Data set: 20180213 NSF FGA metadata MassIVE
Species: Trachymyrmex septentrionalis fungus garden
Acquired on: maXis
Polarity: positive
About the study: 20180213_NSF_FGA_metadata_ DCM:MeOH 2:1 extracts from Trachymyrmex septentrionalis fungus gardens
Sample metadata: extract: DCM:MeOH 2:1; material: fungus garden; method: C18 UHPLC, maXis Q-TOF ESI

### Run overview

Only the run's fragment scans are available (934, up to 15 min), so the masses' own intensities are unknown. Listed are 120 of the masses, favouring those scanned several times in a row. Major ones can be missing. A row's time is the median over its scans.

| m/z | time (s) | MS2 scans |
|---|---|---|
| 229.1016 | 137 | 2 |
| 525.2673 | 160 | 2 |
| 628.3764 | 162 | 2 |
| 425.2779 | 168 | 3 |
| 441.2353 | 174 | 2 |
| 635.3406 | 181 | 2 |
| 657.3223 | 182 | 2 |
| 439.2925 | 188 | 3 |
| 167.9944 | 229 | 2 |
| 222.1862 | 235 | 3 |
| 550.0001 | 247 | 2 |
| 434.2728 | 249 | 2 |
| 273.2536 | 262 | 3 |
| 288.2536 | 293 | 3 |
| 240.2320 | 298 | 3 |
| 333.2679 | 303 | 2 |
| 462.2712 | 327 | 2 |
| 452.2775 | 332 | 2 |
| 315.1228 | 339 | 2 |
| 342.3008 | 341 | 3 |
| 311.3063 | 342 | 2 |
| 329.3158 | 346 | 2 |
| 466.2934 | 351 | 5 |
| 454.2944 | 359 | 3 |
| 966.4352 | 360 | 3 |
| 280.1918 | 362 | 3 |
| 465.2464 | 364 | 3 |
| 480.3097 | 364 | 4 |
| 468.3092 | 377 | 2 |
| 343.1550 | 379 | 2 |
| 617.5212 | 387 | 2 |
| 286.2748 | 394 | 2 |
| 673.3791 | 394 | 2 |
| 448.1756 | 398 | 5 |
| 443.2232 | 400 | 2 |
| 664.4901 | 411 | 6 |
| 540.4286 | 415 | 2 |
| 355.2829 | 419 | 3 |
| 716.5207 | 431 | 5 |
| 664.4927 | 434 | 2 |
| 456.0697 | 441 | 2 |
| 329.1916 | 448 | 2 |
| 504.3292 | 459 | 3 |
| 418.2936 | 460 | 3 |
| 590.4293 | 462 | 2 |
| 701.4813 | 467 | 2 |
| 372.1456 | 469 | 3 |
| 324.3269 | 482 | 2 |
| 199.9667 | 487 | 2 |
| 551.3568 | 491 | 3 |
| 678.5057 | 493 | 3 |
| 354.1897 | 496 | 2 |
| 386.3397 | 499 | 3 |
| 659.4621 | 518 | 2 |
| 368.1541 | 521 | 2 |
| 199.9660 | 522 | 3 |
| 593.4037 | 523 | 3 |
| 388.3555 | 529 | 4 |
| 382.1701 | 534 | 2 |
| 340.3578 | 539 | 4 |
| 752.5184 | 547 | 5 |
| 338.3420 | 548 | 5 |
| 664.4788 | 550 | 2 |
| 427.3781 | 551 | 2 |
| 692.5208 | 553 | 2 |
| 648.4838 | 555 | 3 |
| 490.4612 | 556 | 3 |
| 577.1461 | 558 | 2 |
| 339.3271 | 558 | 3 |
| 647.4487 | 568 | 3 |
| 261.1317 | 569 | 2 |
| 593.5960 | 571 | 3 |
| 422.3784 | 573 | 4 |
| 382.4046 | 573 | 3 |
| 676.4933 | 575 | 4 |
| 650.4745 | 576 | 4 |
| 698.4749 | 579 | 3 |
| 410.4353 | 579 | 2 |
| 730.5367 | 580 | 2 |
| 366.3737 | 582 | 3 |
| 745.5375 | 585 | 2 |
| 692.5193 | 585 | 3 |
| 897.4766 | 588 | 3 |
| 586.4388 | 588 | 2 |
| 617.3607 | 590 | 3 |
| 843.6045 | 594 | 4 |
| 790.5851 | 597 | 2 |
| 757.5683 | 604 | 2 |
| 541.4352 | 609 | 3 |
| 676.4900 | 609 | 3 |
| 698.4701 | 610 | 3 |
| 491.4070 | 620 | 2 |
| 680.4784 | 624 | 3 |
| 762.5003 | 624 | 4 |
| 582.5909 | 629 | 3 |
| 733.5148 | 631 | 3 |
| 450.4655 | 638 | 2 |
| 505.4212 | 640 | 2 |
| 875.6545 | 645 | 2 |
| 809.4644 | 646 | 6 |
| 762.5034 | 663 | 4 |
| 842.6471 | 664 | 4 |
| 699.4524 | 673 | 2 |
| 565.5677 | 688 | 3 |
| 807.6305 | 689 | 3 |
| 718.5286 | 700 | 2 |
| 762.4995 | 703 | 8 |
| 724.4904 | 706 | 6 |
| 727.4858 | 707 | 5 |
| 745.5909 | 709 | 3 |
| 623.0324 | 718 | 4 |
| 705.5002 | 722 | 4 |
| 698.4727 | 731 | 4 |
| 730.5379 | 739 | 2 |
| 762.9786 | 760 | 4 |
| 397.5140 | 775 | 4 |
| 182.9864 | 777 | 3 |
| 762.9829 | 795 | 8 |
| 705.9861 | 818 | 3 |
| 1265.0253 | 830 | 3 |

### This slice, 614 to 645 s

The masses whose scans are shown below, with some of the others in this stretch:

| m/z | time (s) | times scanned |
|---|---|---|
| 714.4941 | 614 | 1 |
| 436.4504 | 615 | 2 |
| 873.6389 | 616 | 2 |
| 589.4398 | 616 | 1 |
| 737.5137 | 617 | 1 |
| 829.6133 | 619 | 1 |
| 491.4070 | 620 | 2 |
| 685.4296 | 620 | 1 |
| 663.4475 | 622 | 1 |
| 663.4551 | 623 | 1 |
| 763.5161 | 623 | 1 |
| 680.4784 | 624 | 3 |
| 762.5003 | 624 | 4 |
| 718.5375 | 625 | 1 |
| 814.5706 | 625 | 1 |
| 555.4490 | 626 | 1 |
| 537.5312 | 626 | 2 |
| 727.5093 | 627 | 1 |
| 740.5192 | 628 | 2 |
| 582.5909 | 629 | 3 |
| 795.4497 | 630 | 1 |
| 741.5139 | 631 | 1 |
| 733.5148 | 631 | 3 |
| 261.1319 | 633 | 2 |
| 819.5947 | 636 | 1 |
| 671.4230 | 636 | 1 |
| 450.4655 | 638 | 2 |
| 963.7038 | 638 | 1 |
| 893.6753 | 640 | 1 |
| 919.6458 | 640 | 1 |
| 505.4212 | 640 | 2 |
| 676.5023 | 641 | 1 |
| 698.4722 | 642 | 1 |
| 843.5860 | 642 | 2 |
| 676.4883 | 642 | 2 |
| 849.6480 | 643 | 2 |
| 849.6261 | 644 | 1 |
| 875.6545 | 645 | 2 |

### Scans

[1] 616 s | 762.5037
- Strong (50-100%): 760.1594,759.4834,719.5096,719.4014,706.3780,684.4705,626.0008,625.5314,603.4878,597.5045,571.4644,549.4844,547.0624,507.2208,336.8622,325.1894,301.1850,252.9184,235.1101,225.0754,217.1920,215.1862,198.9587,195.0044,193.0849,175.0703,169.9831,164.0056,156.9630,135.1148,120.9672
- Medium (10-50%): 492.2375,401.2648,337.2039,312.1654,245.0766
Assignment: A weak lead: PE O-36:5;O, C41H74NO8P, [M+Na]+.

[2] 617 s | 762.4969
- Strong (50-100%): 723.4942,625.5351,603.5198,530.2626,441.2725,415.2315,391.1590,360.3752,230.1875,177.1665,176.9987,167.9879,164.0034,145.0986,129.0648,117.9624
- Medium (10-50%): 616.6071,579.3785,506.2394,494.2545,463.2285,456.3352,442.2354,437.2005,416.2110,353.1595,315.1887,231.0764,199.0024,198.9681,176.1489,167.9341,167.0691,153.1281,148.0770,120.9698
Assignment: Ion formula probably C41H74NNaO8P+. This scan alone may not settle the call.

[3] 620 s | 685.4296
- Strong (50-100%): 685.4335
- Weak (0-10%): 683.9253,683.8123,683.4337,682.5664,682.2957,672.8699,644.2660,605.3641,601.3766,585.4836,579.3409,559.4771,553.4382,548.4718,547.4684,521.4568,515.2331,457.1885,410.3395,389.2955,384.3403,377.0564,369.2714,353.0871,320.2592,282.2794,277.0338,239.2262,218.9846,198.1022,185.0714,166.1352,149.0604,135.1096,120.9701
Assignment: Ion formula probably C42H63NaO4P+. This ion alone may not settle the call.

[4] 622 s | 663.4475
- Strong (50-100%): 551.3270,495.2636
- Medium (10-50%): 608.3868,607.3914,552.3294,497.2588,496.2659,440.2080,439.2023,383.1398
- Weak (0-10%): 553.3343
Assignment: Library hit: Tris(2,4-di-tert-butylphenyl)phosphate; C42H63O4P; [M+H]+; c1(C(C)(C)C)cc(C(C)(C)C)ccc1OP(=O)(Oc1ccc(C(C)(C)C)cc1C(C)(C)C)Oc1ccc(C(C)(C)C)cc1C(C)(C)C. Compound class: Organic acids and derivatives > Organic phosphoric acids and derivatives.
Peaks: m/z 383.1398 C22H24O4P+; m/z 439.2023 C26H32O4P+; m/z 495.2636 C30H40O4P+; m/z 551.3270 C34H48O4P+; m/z 607.3914 C38H56O4P+ loss of C4H8

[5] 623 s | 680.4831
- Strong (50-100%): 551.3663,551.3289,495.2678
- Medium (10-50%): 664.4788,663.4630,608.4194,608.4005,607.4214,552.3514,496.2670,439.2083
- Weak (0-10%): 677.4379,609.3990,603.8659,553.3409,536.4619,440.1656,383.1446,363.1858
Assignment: Comes out with scan 4, and the two masses fit one molecule, C42H63O4P, as [M+H]+ there and [M+NH4]+ here. Likely Tris(2,4-di-tert-butylphenyl)phosphate, CC(C)(C)c1ccc(OP(=O)(Oc2ccc(C(C)(C)C)cc2C(C)(C)C)Oc2ccc(C(C)(C)C)cc2C(C)(C)C)c(C(C)(C)C)c1 (C42H63O4P, [M+NH4]+). (p = 0.74). Likely class: Organic phosphoric acids and derivatives. This scan alone may not settle the call.
Ranked candidates for C42H63O4P [M+NH4]+: Tris(2,4-di-tert-butylphenyl)phosphate, CC(C)(C)c1ccc(OP(=O)(Oc2ccc(C(C)(C)C)cc2C(C)(C)C)Oc2ccc(C(C)(C)C)cc2C(C)(C)C)c(C(C)(C)C)c1: 0.74; something else: 0.26
Peaks: m/z 495.2678 C30H40O4P+; m/z 551.3289 C34H48O4P+; m/z 551.3663 C35H52O3P+; m/z 553.3409 C34H50O4P+; m/z 607.4214 C39H60O3P+ loss of C3H7NO; m/z 608.4194 C38H59NO3P+ loss of C4H8O

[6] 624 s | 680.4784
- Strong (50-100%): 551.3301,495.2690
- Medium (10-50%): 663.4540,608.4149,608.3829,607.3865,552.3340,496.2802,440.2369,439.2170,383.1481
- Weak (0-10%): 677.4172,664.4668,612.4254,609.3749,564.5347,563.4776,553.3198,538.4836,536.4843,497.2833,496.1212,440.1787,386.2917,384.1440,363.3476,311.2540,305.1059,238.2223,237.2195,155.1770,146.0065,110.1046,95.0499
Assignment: Appears at about the same time as scan 4, and the two masses fit one molecule, C42H63O4P, as [M+H]+ there and [M+NH4]+ here. So this ion is probably C42H67NO4P+.
Peaks: m/z 95.0499 C6H7O+; m/z 237.2195 C16H29O+; m/z 440.2369 C26H35NO3P+; m/z 495.2690 C30H40O4P+; m/z 536.4843 C37H62NO+; m/z 551.3301 C34H48O4P+; m/z 607.3865 C38H56O4P+ loss of C4H11N; m/z 608.3829 C37H55NO4P+ loss of C5H12; m/z 663.4540 C42H64O4P+ loss of NH3

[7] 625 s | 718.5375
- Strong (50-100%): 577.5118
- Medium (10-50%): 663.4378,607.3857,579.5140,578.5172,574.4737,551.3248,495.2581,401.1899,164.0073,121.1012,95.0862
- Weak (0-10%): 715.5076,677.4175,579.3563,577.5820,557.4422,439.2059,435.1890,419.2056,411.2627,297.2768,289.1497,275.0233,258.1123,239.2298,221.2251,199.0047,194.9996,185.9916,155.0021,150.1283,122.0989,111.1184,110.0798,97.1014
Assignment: phosphatidylethanolamine; PE 34:1; C39H76NO8P; [M+H]+.
Peaks: m/z 95.0862 C7H11+; m/z 97.1014 C7H13+; m/z 121.1012 C9H13+; m/z 150.1283 C10H16N+; m/z 221.2251 C16H29+; m/z 258.1123 C15H16NO3+; m/z 297.2768 C19H37O2+

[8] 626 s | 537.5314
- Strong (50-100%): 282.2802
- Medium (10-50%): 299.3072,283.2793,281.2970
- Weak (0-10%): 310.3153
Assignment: [M+H]+ of C34H68N2O2; a weak lead is N-[2-(hexadecanoylamino)ethyl]hexadecanamide, CCCCCCCCCCCCCCCC(=O)NCCNC(=O)CCCCCCCCCCCCCCC or something close to it. (p = 0.59). Likely class: Fatty Acyls. This scan alone may not settle the call.
Peaks: m/z 282.2802 C18H36NO+; m/z 299.3072 C18H39N2O+

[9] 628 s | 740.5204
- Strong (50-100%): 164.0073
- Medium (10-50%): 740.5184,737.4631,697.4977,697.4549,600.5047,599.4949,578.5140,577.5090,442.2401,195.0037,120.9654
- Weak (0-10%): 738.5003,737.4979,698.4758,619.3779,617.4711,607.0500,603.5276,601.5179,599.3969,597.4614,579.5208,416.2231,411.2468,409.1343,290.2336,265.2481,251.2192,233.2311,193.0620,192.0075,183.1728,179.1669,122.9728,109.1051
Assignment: Probably PE 34:1, C39H76NO8P, as [M+Na]+. (p = 0.75).
Peaks: m/z 164.0073 C2H8NNaO4P+; m/z 183.1728 C12H23O+; m/z 265.2481 C16H34NaO+; m/z 290.2336 C15H32NO4+; m/z 411.2468 C19H40O7P+; m/z 600.5047 C33H72NNaO4P+; m/z 698.4758 C36H70NNaO8P+ loss of C3H6; m/z 740.5184 C39H76NNaO8P+ (precursor)

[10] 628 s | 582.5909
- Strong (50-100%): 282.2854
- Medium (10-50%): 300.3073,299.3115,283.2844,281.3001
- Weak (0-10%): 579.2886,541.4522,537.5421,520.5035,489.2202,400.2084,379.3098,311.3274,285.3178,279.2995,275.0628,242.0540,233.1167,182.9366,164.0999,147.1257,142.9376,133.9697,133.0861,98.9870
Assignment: Ion formula probably C36H76N3O2+. This scan alone may not settle the call. Much of the strong signal is not assigned to this ion.

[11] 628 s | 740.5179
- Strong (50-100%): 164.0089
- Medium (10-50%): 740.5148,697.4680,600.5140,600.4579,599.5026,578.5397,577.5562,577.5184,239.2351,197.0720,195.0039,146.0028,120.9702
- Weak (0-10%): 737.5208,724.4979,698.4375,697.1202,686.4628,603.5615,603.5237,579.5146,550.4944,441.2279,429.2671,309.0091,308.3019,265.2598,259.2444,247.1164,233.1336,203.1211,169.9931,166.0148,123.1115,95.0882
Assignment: C39H76NNaO8P+; most likely C39H76NO8P as [M+Na]+. No structure assigned. (p = 0.75). Likely class: Glycerophospholipids.
Peaks: m/z 233.1336 C18H17+; m/z 239.2351 C16H31O+; m/z 740.5148 C39H76NNaO8P+ (precursor)

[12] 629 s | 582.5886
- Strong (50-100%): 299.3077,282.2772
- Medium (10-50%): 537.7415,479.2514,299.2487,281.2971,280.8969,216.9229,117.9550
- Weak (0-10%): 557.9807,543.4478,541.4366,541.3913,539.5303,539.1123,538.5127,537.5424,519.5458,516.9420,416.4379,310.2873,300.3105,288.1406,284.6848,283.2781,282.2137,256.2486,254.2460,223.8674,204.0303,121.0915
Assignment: Ion formula probably C36H76N3O2+. This scan alone may not settle the call.

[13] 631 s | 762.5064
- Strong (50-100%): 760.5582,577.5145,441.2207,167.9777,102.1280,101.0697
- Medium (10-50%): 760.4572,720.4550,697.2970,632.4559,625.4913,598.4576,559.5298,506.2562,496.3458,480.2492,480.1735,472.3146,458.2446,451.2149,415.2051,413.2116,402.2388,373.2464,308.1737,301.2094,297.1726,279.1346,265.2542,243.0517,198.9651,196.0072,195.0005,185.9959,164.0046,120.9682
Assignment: Ion formula probably C41H74NNaO8P+. This scan alone may not settle the call. (p = 0.72).
Peaks: m/z 102.1280 C6H16N+; m/z 120.9682 C2H2O4P+; m/z 185.9959 C6H5NO4P+; m/z 265.2542 C18H33O+; m/z 458.2446 C24H38NNaO4P+; m/z 480.1735 C21H32NNaO8P+; m/z 720.4550 C38H68NNaO8P+ loss of C3H6

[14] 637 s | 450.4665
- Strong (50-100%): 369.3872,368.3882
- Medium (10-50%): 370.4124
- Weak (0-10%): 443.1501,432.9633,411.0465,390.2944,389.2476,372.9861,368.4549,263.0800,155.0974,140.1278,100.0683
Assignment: C30H60NO+; most likely C30H59NO as [M+H]+. No structure assigned. (p = 0.75). Likely class: Fatty Acyls. This scan alone may not settle the call.
Peaks: m/z 368.3882 C24H50NO+ loss of C6H10

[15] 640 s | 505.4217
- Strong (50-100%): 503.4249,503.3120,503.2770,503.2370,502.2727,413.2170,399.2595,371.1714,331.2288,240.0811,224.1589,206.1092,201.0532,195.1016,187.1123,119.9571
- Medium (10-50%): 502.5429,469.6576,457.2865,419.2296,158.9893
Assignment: Ion formula probably C32H57O4+. Possibly formed in the source.

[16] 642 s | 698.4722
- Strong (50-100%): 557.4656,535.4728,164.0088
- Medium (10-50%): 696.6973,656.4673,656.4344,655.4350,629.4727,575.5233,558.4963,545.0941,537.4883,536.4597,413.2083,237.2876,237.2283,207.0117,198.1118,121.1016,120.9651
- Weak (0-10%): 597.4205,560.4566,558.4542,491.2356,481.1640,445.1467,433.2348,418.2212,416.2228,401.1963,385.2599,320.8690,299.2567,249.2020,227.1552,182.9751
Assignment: Probably PE 31:1, C36H70NO8P, as [M+Na]+. (p = 0.82).
Peaks: m/z 121.1016 C9H13+; m/z 164.0088 C2H8NNaO4P+; m/z 198.1118 C10H16NO3+; m/z 299.2567 C18H35O3+; m/z 413.2083 C19H35NaO6P+; m/z 558.4542 C35H60NO4+; m/z 655.4350 C34H65NaO8P+ loss of C2H5N; m/z 656.4673 C36H67NO7P+

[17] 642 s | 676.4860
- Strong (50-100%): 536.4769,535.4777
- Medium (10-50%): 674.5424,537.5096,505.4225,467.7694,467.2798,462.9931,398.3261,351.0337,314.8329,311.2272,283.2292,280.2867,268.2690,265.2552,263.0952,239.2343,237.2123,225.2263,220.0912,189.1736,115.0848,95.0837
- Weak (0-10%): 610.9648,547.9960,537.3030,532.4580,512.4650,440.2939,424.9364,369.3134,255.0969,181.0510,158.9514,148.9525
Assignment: Elutes with scan 16, and together they fit one molecule, C36H70NO8P, as [M+Na]+ there and [M+H]+ here. That would make the ion C36H71NO8P+.

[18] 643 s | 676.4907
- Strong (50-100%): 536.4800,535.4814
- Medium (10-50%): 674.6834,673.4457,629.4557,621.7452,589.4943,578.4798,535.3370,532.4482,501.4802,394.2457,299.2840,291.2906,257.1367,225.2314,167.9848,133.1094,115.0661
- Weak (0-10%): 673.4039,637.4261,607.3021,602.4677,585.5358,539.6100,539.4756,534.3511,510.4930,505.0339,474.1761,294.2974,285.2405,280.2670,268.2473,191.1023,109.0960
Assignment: Comes out with scan 16, and the two masses fit one molecule, C36H70NO8P, as [M+Na]+ there and [M+H]+ here. Probably PE 31:1, C36H70NO8P, as [M+H]+. (p = 0.75).
Peaks: m/z 257.1367 C13H21O5+; m/z 285.2405 C17H33O3+; m/z 532.4482 C30H63NO4P+; m/z 534.3511 C27H53NO7P+; m/z 535.3370 C27H52O8P+; m/z 535.4814 C31H68O4P+; m/z 536.4800 C30H67NO4P+; m/z 578.4798 C35H64NO5+; m/z 589.4943 C34H70O5P+ loss of C2HNO3; m/z 629.4557 C35H66O7P+ loss of CH5NO

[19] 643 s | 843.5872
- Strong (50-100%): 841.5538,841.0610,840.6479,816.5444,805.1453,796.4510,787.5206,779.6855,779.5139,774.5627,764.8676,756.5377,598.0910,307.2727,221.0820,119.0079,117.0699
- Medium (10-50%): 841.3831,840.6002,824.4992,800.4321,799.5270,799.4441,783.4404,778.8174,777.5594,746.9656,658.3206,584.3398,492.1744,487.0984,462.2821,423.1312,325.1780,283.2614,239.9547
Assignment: Mass differences fit C4H8 to 787.5206. By mass alone: 117.0699 C9H9+.

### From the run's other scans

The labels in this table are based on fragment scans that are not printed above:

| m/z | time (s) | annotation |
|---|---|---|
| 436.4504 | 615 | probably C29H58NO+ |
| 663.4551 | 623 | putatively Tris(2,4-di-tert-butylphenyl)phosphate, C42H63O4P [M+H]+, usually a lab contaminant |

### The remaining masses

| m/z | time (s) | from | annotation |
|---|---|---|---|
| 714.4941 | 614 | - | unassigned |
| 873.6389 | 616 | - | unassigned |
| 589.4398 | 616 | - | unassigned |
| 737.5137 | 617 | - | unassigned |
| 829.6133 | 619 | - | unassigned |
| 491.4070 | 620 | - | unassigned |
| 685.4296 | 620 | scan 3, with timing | probably [M+Na]+ of the molecule that gives 663.4475 (putatively Tris(2,4-di-tert-butylphenyl)phosphate), usually a lab contaminant |
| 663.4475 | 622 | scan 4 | putatively Tris(2,4-di-tert-butylphenyl)phosphate, C42H63O4P [M+H]+, usually a lab contaminant |
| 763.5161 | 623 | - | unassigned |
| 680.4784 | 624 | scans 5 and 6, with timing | probably [M+NH4]+ of the molecule that gives 663.4475 (putatively Tris(2,4-di-tert-butylphenyl)phosphate), usually a lab contaminant |
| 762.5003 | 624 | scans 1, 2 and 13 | tentatively PE O-36:5;O, C41H74NO8P [M+Na]+ |
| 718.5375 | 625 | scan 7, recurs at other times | PE 34:1, C39H76NO8P [M+H]+ (perhaps background, or a peak's tail) |
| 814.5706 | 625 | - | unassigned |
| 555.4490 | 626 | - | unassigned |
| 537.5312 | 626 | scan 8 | tentatively N-[2-(hexadecanoylamino)ethyl]hexadecanamide or an isomer, C34H68N2O2 [M+H]+, usually a lab contaminant |
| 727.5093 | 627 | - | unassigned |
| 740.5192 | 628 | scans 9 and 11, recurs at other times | likely PE 34:1, C39H76NO8P [M+Na]+ (perhaps background, or a peak's tail) |
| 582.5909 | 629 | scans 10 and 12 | tentatively C36H76N3O2+ (the spectrum may be mixed) |
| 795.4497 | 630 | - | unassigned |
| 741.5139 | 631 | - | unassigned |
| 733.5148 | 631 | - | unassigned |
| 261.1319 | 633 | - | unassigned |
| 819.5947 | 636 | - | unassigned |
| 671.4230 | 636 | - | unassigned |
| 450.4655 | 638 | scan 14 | probably C30H59NO [M+H]+ |
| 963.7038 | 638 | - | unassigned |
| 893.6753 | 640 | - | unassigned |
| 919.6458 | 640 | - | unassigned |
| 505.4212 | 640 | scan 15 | tentatively C32H57O4+ |
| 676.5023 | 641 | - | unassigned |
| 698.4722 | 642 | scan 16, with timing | probably [M+Na]+ of the molecule that gives 676.4883 (likely PE 31:1) |
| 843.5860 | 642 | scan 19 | unassigned |
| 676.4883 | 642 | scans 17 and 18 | likely PE 31:1, C36H70NO8P [M+H]+ |
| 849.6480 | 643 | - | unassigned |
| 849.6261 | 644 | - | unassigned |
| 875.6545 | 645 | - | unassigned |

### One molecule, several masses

- At 622 s, 3 masses probably come from one molecule, putatively Tris(2,4-di-tert-butylphenyl)phosphate (C42H63O4P), usually a lab contaminant: 663.4475 [M+H]+, 685.4296 [M+Na]+ and 680.4784 [M+NH4]+.
- At 642 s, 2 masses probably come from one molecule, likely PE 31:1 (C36H70NO8P): 676.4883 [M+H]+ and 698.4722 [M+Na]+.